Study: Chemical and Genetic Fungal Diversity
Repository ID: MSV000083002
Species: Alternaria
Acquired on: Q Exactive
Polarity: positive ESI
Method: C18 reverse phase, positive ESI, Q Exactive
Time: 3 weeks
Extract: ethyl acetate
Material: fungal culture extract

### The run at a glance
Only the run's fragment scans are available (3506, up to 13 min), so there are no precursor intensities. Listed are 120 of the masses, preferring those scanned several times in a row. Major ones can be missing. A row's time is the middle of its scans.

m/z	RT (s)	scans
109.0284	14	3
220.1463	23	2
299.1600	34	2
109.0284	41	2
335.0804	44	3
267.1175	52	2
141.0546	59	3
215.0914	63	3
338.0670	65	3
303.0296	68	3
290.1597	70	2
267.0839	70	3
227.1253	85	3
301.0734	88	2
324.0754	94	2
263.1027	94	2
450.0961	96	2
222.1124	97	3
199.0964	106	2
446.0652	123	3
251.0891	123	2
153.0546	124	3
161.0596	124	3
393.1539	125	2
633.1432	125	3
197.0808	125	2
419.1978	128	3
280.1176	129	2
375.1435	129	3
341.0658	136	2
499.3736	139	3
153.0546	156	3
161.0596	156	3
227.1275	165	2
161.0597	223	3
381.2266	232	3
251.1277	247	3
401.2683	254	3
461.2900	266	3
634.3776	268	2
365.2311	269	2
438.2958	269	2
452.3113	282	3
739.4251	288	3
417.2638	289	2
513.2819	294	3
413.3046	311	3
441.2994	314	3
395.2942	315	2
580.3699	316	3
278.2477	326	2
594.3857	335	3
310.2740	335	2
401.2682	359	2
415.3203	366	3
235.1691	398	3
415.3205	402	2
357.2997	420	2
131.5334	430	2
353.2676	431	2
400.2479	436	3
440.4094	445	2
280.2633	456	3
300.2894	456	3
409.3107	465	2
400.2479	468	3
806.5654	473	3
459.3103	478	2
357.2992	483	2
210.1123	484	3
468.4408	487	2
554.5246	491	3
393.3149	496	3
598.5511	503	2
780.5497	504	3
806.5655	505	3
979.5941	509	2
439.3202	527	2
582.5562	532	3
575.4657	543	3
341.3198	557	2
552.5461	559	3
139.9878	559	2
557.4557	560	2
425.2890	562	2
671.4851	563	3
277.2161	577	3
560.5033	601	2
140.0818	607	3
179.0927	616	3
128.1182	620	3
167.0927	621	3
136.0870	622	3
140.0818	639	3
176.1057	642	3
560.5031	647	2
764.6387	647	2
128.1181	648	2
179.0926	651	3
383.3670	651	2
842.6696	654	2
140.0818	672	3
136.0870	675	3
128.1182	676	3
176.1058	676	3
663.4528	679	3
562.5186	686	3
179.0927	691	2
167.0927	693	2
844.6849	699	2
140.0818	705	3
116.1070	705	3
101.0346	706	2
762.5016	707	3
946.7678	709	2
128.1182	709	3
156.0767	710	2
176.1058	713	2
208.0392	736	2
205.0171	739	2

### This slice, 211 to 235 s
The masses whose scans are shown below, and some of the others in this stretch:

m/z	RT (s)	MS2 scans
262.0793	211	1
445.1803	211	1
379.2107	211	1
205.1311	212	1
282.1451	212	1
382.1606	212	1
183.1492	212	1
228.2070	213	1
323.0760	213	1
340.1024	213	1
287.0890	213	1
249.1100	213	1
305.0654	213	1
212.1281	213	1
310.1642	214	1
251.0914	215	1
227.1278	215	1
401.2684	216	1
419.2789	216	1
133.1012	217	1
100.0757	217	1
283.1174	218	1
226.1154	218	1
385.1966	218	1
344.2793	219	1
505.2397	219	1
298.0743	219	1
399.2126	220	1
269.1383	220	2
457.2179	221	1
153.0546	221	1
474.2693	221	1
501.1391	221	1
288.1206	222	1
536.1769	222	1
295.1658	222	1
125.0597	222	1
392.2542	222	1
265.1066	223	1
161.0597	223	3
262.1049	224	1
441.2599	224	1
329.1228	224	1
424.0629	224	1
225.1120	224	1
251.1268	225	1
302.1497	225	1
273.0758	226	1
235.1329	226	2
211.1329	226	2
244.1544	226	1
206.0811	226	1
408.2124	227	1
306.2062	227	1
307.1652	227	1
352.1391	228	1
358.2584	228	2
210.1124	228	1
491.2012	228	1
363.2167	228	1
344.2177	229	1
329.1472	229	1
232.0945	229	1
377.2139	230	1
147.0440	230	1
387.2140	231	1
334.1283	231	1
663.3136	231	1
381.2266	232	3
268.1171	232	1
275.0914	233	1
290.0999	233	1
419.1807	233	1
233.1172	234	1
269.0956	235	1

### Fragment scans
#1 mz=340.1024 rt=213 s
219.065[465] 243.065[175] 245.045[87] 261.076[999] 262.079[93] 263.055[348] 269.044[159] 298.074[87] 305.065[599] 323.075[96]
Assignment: Ion formula C15H18NO8+; adduct and structure open.
Assigned peaks: 219.065 C12H11O4+; 243.065 C14H11O4+; 245.045 C13H9O5+; 261.076 C14H13O5+ (loss of CH5NO3); 263.055 C13H11O6+ (loss of C2H7NO2); 269.044 C15H9O5+; 305.065 C15H13O7+ (loss of H2O + NH3); 323.075 C15H15O8+ (loss of NH3)

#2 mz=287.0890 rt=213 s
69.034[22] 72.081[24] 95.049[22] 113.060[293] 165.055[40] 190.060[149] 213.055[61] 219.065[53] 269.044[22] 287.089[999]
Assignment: Ion formula probably C14H16NaO5+.
Assigned peaks: 69.034 C4H5O+; 95.049 C6H7O+; 113.060 C6H9O2+; 165.055 C9H9O3+; 190.060 C9H11NaO3+•; 213.055 C13H9O3+; 219.065 C12H11O4+ (loss of C2H5NaO); 287.089 precursor

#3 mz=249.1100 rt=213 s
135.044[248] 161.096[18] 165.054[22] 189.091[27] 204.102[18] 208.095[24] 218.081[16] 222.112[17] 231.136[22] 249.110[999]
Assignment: Ion formula C12H18NaO4+; adduct and structure open. Another ion of the same compound would help confirm this.
Assigned peaks: 135.044 C8H7O2+; 161.096 C11H13O+; 165.054 C9H9O3+; 189.091 C12H13O2+; 249.110 precursor

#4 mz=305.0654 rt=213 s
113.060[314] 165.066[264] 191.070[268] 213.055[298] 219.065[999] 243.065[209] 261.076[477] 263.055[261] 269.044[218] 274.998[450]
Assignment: Ion C15H13O7+, likely [M+H]+ of C15H12O7; structure open.
Assigned peaks: 191.070 C11H11O3+; 213.055 C13H9O3+ (loss of C2H4O4); 219.065 C12H11O4+ (loss of C3H2O3); 243.065 C14H11O4+ (loss of CH2O3); 261.076 C14H13O5+ (loss of CO2); 263.055 C13H11O6+ (loss of C2H2O); 269.044 C15H9O5+ (loss of 2 H2O)

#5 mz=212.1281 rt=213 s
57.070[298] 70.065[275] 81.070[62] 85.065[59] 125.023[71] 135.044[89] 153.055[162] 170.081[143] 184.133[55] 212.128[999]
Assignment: Ion formula C11H18NO3+; adduct and structure open.
Assigned peaks: 57.070 C4H9+; 70.065 C4H8N+; 81.070 C6H9+; 85.065 C5H9O+; 125.023 C6H5O3+ (loss of C5H13N); 135.044 C8H7O2+; 153.055 C8H9O3+ (loss of C3H9N); 170.081 C8H12NO3+ (loss of C3H6); 184.133 C10H18NO2+ (loss of CO); 212.128 precursor

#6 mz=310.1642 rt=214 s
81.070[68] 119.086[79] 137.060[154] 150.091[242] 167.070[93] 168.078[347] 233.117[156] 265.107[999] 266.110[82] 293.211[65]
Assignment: Ion formula C16H24NO5+; adduct and structure open.
Assigned peaks: 81.070 C6H9+; 119.086 C9H11+; 137.060 C8H9O2+; 150.091 C9H12NO+; 167.070 C9H11O3+; 168.078 C9H12O3+•; 233.117 C14H17O3+ (loss of C2H7NO2); 265.107 C14H17O5+ (loss of C2H7N)

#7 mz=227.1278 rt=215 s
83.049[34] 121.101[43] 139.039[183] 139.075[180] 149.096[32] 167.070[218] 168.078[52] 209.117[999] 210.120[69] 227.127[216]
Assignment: Ion C12H19O4+, likely [M+H]+ of C12H18O4; structure open. Class: Pyrans.
Possible structures for C12H18O4 [M+H]+ (probability): 0.31 Scopupyrone, COc1cc(C(C)CC(C)O)oc(=O)c1C; 0.69 not listed
Assigned peaks: 139.039 C7H7O3+ (loss of C5H12O); 139.075 C8H11O2+ (loss of C4H8O2); 167.070 C9H11O3+ (loss of C3H8O); 209.117 C12H17O3+ (loss of H2O); 227.127 precursor

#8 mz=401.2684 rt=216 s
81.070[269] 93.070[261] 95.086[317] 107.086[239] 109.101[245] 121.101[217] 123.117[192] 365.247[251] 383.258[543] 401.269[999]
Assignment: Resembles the [M+H]+ spectrum of 9-acetyl-17-hydroxy-10,14-dimethyl-20-oxahexacyclo[11.9.0.0<2,10>.0<4,9>.0<14, 19>.0<19,21>]docosane (CC(=O)C12CCCCC1CC1C3CC4OC45CC(O)CCC5(C)C3CCC12C, m/z 387.2894); the precursor differs by +O -H2. Likely C25H36O4, observed as [M+H]+. Treat the relationship as a lead only.
Assigned peaks: 81.070 C6H9+; 93.070 C7H9+; 95.086 C7H11+; 107.086 C8H11+; 109.101 C8H13+; 365.247 C25H33O2+ (loss of 2 H2O); 383.258 C25H35O3+ (loss of H2O); 401.269 precursor

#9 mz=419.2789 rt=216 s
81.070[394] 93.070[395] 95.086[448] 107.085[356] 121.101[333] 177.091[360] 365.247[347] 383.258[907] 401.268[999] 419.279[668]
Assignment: Ion C25H39O5+, likely [M+H]+ of C25H38O5; structure open.
Assigned peaks: 81.070 C6H9+; 93.070 C7H9+; 95.086 C7H11+; 107.085 C8H11+; 177.091 C11H13O2+; 365.247 C25H33O2+ (loss of 3 H2O); 383.258 C25H35O3+ (loss of 2 H2O); 401.268 C25H37O4+ (loss of H2O); 419.279 precursor

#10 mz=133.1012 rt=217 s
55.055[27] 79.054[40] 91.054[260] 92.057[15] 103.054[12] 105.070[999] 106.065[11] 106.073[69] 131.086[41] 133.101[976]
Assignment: Ion formula C10H13+; adduct and structure open.
Assigned peaks: 91.054 C7H7+ (loss of C3H6); 105.070 C8H9+ (loss of C2H4); 133.101 precursor

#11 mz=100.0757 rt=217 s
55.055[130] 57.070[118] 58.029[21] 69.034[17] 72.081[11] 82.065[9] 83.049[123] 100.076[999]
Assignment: Ion formula C5H10NO+; adduct and structure open.
Assigned peaks: 55.055 C4H7+ (loss of CH3NO); 57.070 C4H9+ (loss of HNCO); 58.029 C2H4NO+ (loss of C3H6); 69.034 C4H5O+ (loss of CH5N); 72.081 C4H10N+ (loss of CO); 82.065 C5H8N+ (loss of H2O); 83.049 C5H7O+ (loss of NH3); 100.076 precursor

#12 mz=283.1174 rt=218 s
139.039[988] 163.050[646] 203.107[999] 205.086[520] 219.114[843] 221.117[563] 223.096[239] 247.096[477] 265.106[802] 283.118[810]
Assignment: Neutral losses: H2O to 265.106, 2 H2O to 247.096, C2H4O2 to 223.096. Fragments with one fitting formula: 139.039 C7H7O3+. Formula: undetermined. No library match.

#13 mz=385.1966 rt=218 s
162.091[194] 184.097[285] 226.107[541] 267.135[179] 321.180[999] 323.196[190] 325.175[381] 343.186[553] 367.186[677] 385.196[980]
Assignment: Ion C18H29N2O7+, likely [M+H]+ of C18H28N2O7; structure open. Class: Carboxylic acids and derivatives.
Assigned peaks: 162.091 C10H12NO+; 184.097 C9H14NO3+; 226.107 C11H16NO4+; 267.135 C13H19N2O4+; 321.180 C17H25N2O4+ (loss of CH2O2 + H2O); 323.196 C17H27N2O4+ (loss of CH2O3); 325.175 C16H25N2O5+ (loss of C2H4O2); 343.186 C16H27N2O6+ (loss of C2H2O); 367.186 C18H27N2O6+ (loss of H2O); 385.196 precursor

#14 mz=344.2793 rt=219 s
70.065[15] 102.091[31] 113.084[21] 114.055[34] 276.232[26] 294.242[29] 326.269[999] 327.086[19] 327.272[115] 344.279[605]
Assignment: Ion formula C19H38NO4+; adduct and structure open.
Assigned peaks: 326.269 C19H36NO3+ (loss of H2O); 344.279 precursor

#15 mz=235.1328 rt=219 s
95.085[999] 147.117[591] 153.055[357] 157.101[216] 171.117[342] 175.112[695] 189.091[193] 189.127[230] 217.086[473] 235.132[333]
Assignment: Ion formula C14H19O3+; adduct and structure open. Possibly formed in the source.
Assigned peaks: 95.085 C7H11+; 147.117 C11H15+ (loss of C3H4O3); 153.055 C8H9O3+ (loss of C6H10); 157.101 C12H13+ (loss of C2H6O3); 171.117 C13H15+ (loss of CH2O2 + H2O); 175.112 C12H15O+ (loss of C2H4O2); 189.091 C12H13O2+ (loss of C2H6O); 189.127 C13H17O+ (loss of CH2O2); 235.132 precursor

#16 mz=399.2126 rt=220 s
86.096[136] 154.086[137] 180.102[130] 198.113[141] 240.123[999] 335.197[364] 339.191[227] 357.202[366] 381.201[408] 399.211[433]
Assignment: Ion C19H31N2O7+, likely [M+H]+ of C19H30N2O7; structure open.
Assigned peaks: 86.096 C5H12N+; 154.086 C8H12NO2+; 180.102 C10H14NO2+; 198.113 C10H16NO3+; 240.123 C12H18NO4+; 335.197 C18H27N2O4+ (loss of CH2O2 + H2O); 339.191 C17H27N2O5+ (loss of C2H4O2); 357.202 C17H29N2O6+ (loss of C2H2O); 381.201 C19H29N2O6+ (loss of H2O); 399.211 precursor

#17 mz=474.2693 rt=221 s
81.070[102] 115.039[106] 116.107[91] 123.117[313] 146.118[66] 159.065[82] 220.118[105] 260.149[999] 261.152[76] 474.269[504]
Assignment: Ion C23H40NO9+, likely [M+H]+ of C23H39NO9; structure open. Class: Carboxylic acids and derivatives.
Possible structures for C23H39NO9 [M+H]+ (probability): 0.22 COC(=O)CCC(=O)OCCOCCN1C(C)(C)CC(OC(=O)CCC(=O)OC)CC1(C)C (in silico); 0.78 not listed
Assigned peaks: 81.070 C6H9+; 115.039 C5H7O3+; 116.107 C6H14NO+; 123.117 C9H15+; 146.118 C7H16NO2+; 159.065 C7H11O4+; 220.118 C9H18NO5+; 260.149 C12H22NO5+; 474.269 precursor

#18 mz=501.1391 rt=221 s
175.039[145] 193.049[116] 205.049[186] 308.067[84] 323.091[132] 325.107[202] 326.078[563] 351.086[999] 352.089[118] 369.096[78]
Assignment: Ion formula C25H25O11+; adduct and structure open.
Assigned peaks: 175.039 C10H7O3+; 193.049 C10H9O4+; 205.049 C11H9O4+; 323.091 C19H15O5+; 325.107 C19H17O5+; 326.078 C18H14O6+•; 351.086 C20H15O6+; 369.096 C20H17O7+

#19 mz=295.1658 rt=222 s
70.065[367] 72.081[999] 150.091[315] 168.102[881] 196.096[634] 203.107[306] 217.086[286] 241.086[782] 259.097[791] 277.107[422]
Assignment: Fragments with one fitting formula: 150.091 C9H12NO+, 72.081 C4H10N+, 70.065 C4H8N+. Formula: undetermined. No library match.

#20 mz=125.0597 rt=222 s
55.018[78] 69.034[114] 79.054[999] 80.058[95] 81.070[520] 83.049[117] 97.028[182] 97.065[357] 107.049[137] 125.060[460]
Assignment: Ion formula C7H9O2+; adduct and structure open.
Assigned peaks: 55.018 C3H3O+ (loss of C4H6O); 69.034 C4H5O+ (loss of C3H4O); 79.054 C6H7+ (loss of CH2O2); 81.070 C6H9+ (loss of CO2); 83.049 C5H7O+ (loss of C2H2O); 97.028 C5H5O2+ (loss of C2H4); 97.065 C6H9O+ (loss of CO); 107.049 C7H7O+ (loss of H2O); 125.060 precursor

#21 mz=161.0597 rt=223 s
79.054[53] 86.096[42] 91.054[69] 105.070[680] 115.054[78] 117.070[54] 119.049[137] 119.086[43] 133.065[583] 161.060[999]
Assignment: Ion formula C10H9O2+; adduct and structure open.
Assigned peaks: 79.054 C6H7+ (loss of C4H2O2); 91.054 C7H7+ (loss of C3H2O2); 105.070 C8H9+ (loss of C2O2); 115.054 C9H7+ (loss of CH2O2); 117.070 C9H9+ (loss of CO2); 119.049 C8H7O+ (loss of C2H2O); 133.065 C9H9O+ (loss of CO); 161.060 precursor

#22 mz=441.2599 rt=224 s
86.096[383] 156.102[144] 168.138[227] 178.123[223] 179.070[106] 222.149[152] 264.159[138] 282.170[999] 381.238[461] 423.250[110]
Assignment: Neutral losses: H2O to 423.250, C2H4O2 to 381.238. Formula candidates: C22H37N2O7+ 0.62. The first would be C22H36N2O7 as [M+H]+. If C22H37N2O7+: fragments: 423.250 C22H35N2O6+, 381.238 C20H33N2O5+, 282.170 C15H24NO4+, 264.159 C15H22NO3+, 222.149 C13H20NO2+, 179.070 C10H11O3+, 178.123 C11H16NO+, 168.138 C10H18NO+, 156.102 C8H14NO2+, 86.096 C5H12N+. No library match.

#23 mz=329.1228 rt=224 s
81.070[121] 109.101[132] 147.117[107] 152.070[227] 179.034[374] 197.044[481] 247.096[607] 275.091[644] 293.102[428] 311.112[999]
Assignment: Ion C15H21O8+, likely [M+H]+ of C15H20O8; structure open.
Assigned peaks: 81.070 C6H9+; 109.101 C8H13+; 147.117 C11H15+; 179.034 C9H7O4+; 197.044 C9H9O5+; 247.096 C14H15O4+; 275.091 C15H15O5+ (loss of 3 H2O); 293.102 C15H17O6+ (loss of 2 H2O); 311.112 C15H19O7+ (loss of H2O)

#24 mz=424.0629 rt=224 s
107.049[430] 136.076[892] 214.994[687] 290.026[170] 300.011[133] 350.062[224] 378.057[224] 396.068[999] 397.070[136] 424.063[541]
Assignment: Ion C17H18N3O6S2+, likely [M+H]+ of C17H17N3O6S2; structure open.
Assigned peaks: 107.049 C7H7O+; 136.076 C8H10NO+; 290.026 C9H12N3O4S2+; 300.011 C10H10N3O4S2+; 350.062 C15H16N3O3S2+ (loss of C2H2O3); 378.057 C16H16N3O4S2+ (loss of CH2O2); 396.068 C16H18N3O5S2+ (loss of CO); 424.063 precursor

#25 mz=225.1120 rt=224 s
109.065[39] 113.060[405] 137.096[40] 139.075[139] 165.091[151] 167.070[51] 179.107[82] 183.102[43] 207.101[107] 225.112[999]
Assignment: Ion formula C12H17O4+; adduct and structure open.
Assigned peaks: 109.065 C7H9O+; 113.060 C6H9O2+; 137.096 C9H13O+ (loss of C3H4O3); 139.075 C8H11O2+ (loss of C4H6O2); 165.091 C10H13O2+ (loss of C2H4O2); 167.070 C9H11O3+ (loss of C3H6O); 179.107 C11H15O2+ (loss of CH2O2); 183.102 C10H15O3+ (loss of C2H2O); 207.101 C12H15O3+ (loss of H2O); 225.112 precursor

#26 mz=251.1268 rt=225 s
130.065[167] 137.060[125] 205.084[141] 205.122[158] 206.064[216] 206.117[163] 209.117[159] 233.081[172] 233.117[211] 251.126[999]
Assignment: Ion formula C14H19O4+; adduct and structure open. This scan alone may not settle the call.
Assigned peaks: 137.060 C8H9O2+; 205.122 C13H17O2+ (loss of CH2O2); 209.117 C12H17O3+ (loss of C2H2O); 233.117 C14H17O3+ (loss of H2O); 251.126 precursor

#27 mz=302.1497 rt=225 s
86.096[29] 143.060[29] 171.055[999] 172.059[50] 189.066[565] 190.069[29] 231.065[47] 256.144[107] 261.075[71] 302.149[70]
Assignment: Ion C16H20N3O3+, likely [M+H]+ of C16H19N3O3; structure open. Class: Carboxylic acids and derivatives.
Assigned peaks: 171.055 C10H7N2O+; 189.066 C10H9N2O2+; 256.144 C15H18N3O+ (loss of CH2O2); 302.149 precursor

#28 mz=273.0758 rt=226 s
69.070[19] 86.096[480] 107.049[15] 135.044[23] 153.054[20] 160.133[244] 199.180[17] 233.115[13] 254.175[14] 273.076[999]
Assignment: Fragments with one fitting formula: 86.096 C5H12N+. Formula: undetermined. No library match.

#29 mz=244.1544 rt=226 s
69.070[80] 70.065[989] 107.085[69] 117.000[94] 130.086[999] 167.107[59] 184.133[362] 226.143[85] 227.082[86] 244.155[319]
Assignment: Ion formula C12H22NO4+; adduct and structure open. Class: Carboxylic acids and derivatives.
Assigned peaks: 69.070 C5H9+; 70.065 C4H8N+; 107.085 C8H11+; 130.086 C6H12NO2+; 167.107 C10H15O2+ (loss of C2H7NO2); 184.133 C10H18NO2+ (loss of C2H4O2); 226.143 C12H20NO3+ (loss of H2O); 244.155 precursor

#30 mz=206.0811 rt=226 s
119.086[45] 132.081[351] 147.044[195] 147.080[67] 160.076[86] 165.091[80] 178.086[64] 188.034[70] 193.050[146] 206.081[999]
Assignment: Ion formula C11H12NO3+; adduct and structure open.
Assigned peaks: 119.086 C9H11+ (loss of C2HNO3); 132.081 C9H10N+ (loss of C2H2O3); 147.044 C9H7O2+ (loss of C2H5NO); 147.080 C10H11O+ (loss of CHNO2); 160.076 C10H10NO+ (loss of CH2O2); 178.086 C10H12NO2+ (loss of CO); 206.081 precursor

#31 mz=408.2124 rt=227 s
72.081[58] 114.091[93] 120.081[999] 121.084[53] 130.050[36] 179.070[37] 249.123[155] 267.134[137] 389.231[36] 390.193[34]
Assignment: Ion C20H30N3O6+, likely [M+H]+ of C20H29N3O6; structure open. Class: Polypeptides.
Possible structures for C20H29N3O6 [M+H]+ (probability): 0.15 CC(=O)NC(C(=O)NC(Cc1ccccc1)C(=O)NC(C(=O)O)C(C)O)C(C)C (in silico); 0.85 not listed
Assigned peaks: 72.081 C4H10N+; 114.091 C6H12NO+; 120.081 C8H10N+; 249.123 C13H17N2O3+; 267.134 C13H19N2O4+

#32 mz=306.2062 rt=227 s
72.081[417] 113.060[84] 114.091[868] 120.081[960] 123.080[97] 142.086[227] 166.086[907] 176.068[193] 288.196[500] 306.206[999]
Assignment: Ion C18H28NO3+, likely [M+H]+ of C18H27NO3; structure open.
Assigned peaks: 72.081 C4H10N+; 113.060 C6H9O2+; 114.091 C6H12NO+; 120.081 C8H10N+; 123.080 C8H11O+; 142.086 C7H12NO2+; 166.086 C9H12NO2+; 288.196 C18H26NO2+ (loss of H2O); 306.206 precursor

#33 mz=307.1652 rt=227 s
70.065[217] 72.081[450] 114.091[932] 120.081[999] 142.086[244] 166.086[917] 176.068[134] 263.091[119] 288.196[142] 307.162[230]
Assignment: Tentatively Acetyl-valyl-phenylalanine, CC(=O)NC(C(=O)NC(Cc1ccccc1)C(=O)O)C(C)C or a related isomer (C16H22N2O4, [M+H]+). Class: Carboxylic acids and derivatives.
Assigned peaks: 70.065 C4H8N+; 72.081 C4H10N+; 114.091 C6H12NO+; 120.081 C8H10N+; 142.086 C7H12NO2+; 166.086 C9H12NO2+; 307.162 precursor

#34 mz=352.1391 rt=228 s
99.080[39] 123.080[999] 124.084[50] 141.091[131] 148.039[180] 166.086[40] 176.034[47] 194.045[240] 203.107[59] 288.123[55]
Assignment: Ion C17H22NO7+, likely [M+H]+ of C17H21NO7; structure open.
Assigned peaks: 123.080 C8H11O+; 141.091 C8H13O2+; 148.039 C8H6NO2+; 166.086 C9H12NO2+; 176.034 C9H6NO3+; 194.045 C9H8NO4+; 203.107 C13H15O2+; 288.123 C16H18NO4+ (loss of CH2O2 + H2O)

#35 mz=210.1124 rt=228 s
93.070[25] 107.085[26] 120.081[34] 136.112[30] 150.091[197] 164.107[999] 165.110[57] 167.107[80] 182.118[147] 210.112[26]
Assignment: Ion formula C11H16NO3+; adduct and structure open. Possibly formed in the source.
Assigned peaks: 150.091 C9H12NO+ (loss of C2H4O2); 164.107 C10H14NO+ (loss of CH2O2); 167.107 C10H15O2+ (loss of HNCO); 182.118 C10H16NO2+ (loss of CO); 210.112 precursor

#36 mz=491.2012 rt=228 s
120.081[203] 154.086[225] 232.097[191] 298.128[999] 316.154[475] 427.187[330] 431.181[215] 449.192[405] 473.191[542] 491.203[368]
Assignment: Ion formula probably C24H31N2O9+.
Assigned peaks: 120.081 C8H10N+; 154.086 C8H12NO2+; 232.097 C13H14NO3+; 298.128 C14H20NO6+; 316.154 C18H22NO4+; 427.187 C23H27N2O6+ (loss of CH2O2 + H2O); 431.181 C22H27N2O7+ (loss of C2H4O2); 449.192 C22H29N2O8+ (loss of C2H2O); 473.191 C24H29N2O8+ (loss of H2O); 491.203 precursor

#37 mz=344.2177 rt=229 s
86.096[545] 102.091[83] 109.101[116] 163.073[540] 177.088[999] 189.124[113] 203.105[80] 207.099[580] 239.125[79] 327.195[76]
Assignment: Ion C16H30N3O5+, likely [M+H]+ of C16H29N3O5; structure open.

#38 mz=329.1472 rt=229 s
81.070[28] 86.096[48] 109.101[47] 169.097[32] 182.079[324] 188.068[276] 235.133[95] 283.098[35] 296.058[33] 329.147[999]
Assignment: Elutes with scan 33, and together they fit one molecule, C16H22N2O4, as [M+H]+ there and [M+Na]+ here. That would make the ion C16H22N2NaO4+.
Assigned peaks: 81.070 C6H9+; 86.096 C5H12N+; 109.101 C8H13+; 169.097 C8H13N2O2+; 182.079 C7H13NNaO3+; 188.068 C9H11NNaO2+; 235.133 C14H19O3+ (loss of C2H3N2NaO); 329.147 precursor

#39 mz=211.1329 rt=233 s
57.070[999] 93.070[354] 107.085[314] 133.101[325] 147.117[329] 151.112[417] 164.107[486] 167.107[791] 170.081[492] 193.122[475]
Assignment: Neutral losses: H2O to 193.122, C2H4O2 to 151.112, CH2O2 + H2O to 147.117. Fragments with one fitting formula: 164.107 C10H14NO+, 151.112 C10H15O+, 147.117 C11H15+, 133.101 C10H13+, 107.085 C8H11+, 93.070 C7H9+, 57.070 C4H9+. Formula: undetermined. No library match.

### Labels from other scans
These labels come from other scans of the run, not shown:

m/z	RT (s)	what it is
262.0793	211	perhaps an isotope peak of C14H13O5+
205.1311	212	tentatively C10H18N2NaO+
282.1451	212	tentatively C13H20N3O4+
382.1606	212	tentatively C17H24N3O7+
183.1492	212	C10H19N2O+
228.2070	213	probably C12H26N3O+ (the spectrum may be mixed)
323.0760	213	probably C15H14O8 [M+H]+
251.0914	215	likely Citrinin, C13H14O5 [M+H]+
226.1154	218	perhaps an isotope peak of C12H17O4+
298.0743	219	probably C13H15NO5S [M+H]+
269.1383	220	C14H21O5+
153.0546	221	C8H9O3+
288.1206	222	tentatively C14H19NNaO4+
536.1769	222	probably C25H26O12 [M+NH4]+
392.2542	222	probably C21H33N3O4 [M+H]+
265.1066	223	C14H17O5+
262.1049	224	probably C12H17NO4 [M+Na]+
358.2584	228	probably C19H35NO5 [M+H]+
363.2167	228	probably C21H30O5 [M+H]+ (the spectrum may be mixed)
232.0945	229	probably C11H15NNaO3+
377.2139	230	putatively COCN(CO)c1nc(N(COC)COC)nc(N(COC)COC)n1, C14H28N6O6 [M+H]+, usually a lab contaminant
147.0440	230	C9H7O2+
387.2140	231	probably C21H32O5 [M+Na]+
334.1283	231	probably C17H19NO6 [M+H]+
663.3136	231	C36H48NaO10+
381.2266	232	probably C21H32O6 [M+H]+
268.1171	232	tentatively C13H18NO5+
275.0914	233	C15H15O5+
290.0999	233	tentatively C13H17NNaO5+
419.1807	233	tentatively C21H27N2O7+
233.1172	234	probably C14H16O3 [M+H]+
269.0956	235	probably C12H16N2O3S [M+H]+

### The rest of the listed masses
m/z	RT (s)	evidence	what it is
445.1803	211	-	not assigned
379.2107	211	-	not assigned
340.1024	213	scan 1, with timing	probably [M+NH4]+ of the molecule that gives 323.0760 (C15H14O8)
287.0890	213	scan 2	tentatively C14H16NaO5+
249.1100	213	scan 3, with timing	probably [M+Na]+ of the molecule that gives 227.1278 (C12H18O4)
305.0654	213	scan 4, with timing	probably [M+H-H2O]+ of the molecule that gives 323.0760 (C15H14O8)
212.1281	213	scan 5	C11H18NO3+
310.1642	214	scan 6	C16H24NO5+
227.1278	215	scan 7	probably C12H18O4 [M+H]+
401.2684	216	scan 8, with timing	probably [M+H-H2O]+ of the molecule that gives 419.2789 (C25H38O5)
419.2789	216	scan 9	probably C25H38O5 [M+H]+
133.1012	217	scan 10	C10H13+
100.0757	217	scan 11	C5H10NO+
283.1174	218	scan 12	not assigned
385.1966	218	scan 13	probably C18H28N2O7 [M+H]+
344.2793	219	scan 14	C19H38NO4+
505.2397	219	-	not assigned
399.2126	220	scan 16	probably C19H30N2O7 [M+H]+
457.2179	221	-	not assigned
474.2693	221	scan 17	probably C23H39NO9 [M+H]+
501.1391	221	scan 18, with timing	probably [M+H-H2O]+ of the molecule that gives 536.1769 (C25H26O12)
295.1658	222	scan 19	not assigned
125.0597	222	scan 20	C7H9O2+
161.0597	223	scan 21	C10H9O2+
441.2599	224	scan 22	not assigned
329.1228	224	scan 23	probably C15H20O8 [M+H]+
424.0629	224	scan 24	probably C17H17N3O6S2 [M+H]+
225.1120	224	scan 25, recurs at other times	C12H17O4+ (perhaps background, or a peak's tail)
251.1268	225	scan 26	probably C14H19O4+
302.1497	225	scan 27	probably C16H19N3O3 [M+H]+
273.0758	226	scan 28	not assigned
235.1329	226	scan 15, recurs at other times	C14H19O3+ (perhaps background, or a peak's tail)
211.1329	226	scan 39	not assigned
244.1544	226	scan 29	C12H22NO4+
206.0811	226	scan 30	C11H12NO3+
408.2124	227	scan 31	probably C20H29N3O6 [M+H]+
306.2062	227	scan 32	probably C18H27NO3 [M+H]+
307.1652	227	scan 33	tentatively Acetyl-valyl-phenylalanine or an isomer, C16H22N2O4 [M+H]+
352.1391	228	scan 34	probably C17H21NO7 [M+H]+
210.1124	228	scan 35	C11H16NO3+
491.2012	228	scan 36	tentatively C24H31N2O9+
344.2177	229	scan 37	probably C16H29N3O5 [M+H]+
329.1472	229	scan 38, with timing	probably [M+Na]+ of the molecule that gives 307.1652 (tentatively Acetyl-valyl-phenylalanine or an isomer)

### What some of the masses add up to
- At 213 s, 3 masses probably come from one molecule, C15H14O8: 323.0760 [M+H]+, 340.1024 [M+NH4]+ and 305.0654 [M+H-H2O]+.
- At 215 s, 2 masses probably come from one molecule, C12H18O4: 227.1278 [M+H]+ and 249.1100 [M+Na]+.
- At 216 s, 2 masses probably come from one molecule, C25H38O5: 419.2789 [M+H]+ and 401.2684 [M+H-H2O]+.
- At 222 s, 2 masses probably come from one molecule, C25H26O12: 536.1769 [M+NH4]+ and 501.1391 [M+H-H2O]+.
- At 227 s, 2 masses probably come from one molecule, tentatively Acetyl-valyl-phenylalanine or an isomer (C16H22N2O4): 307.1652 [M+H]+ and 329.1472 [M+Na]+.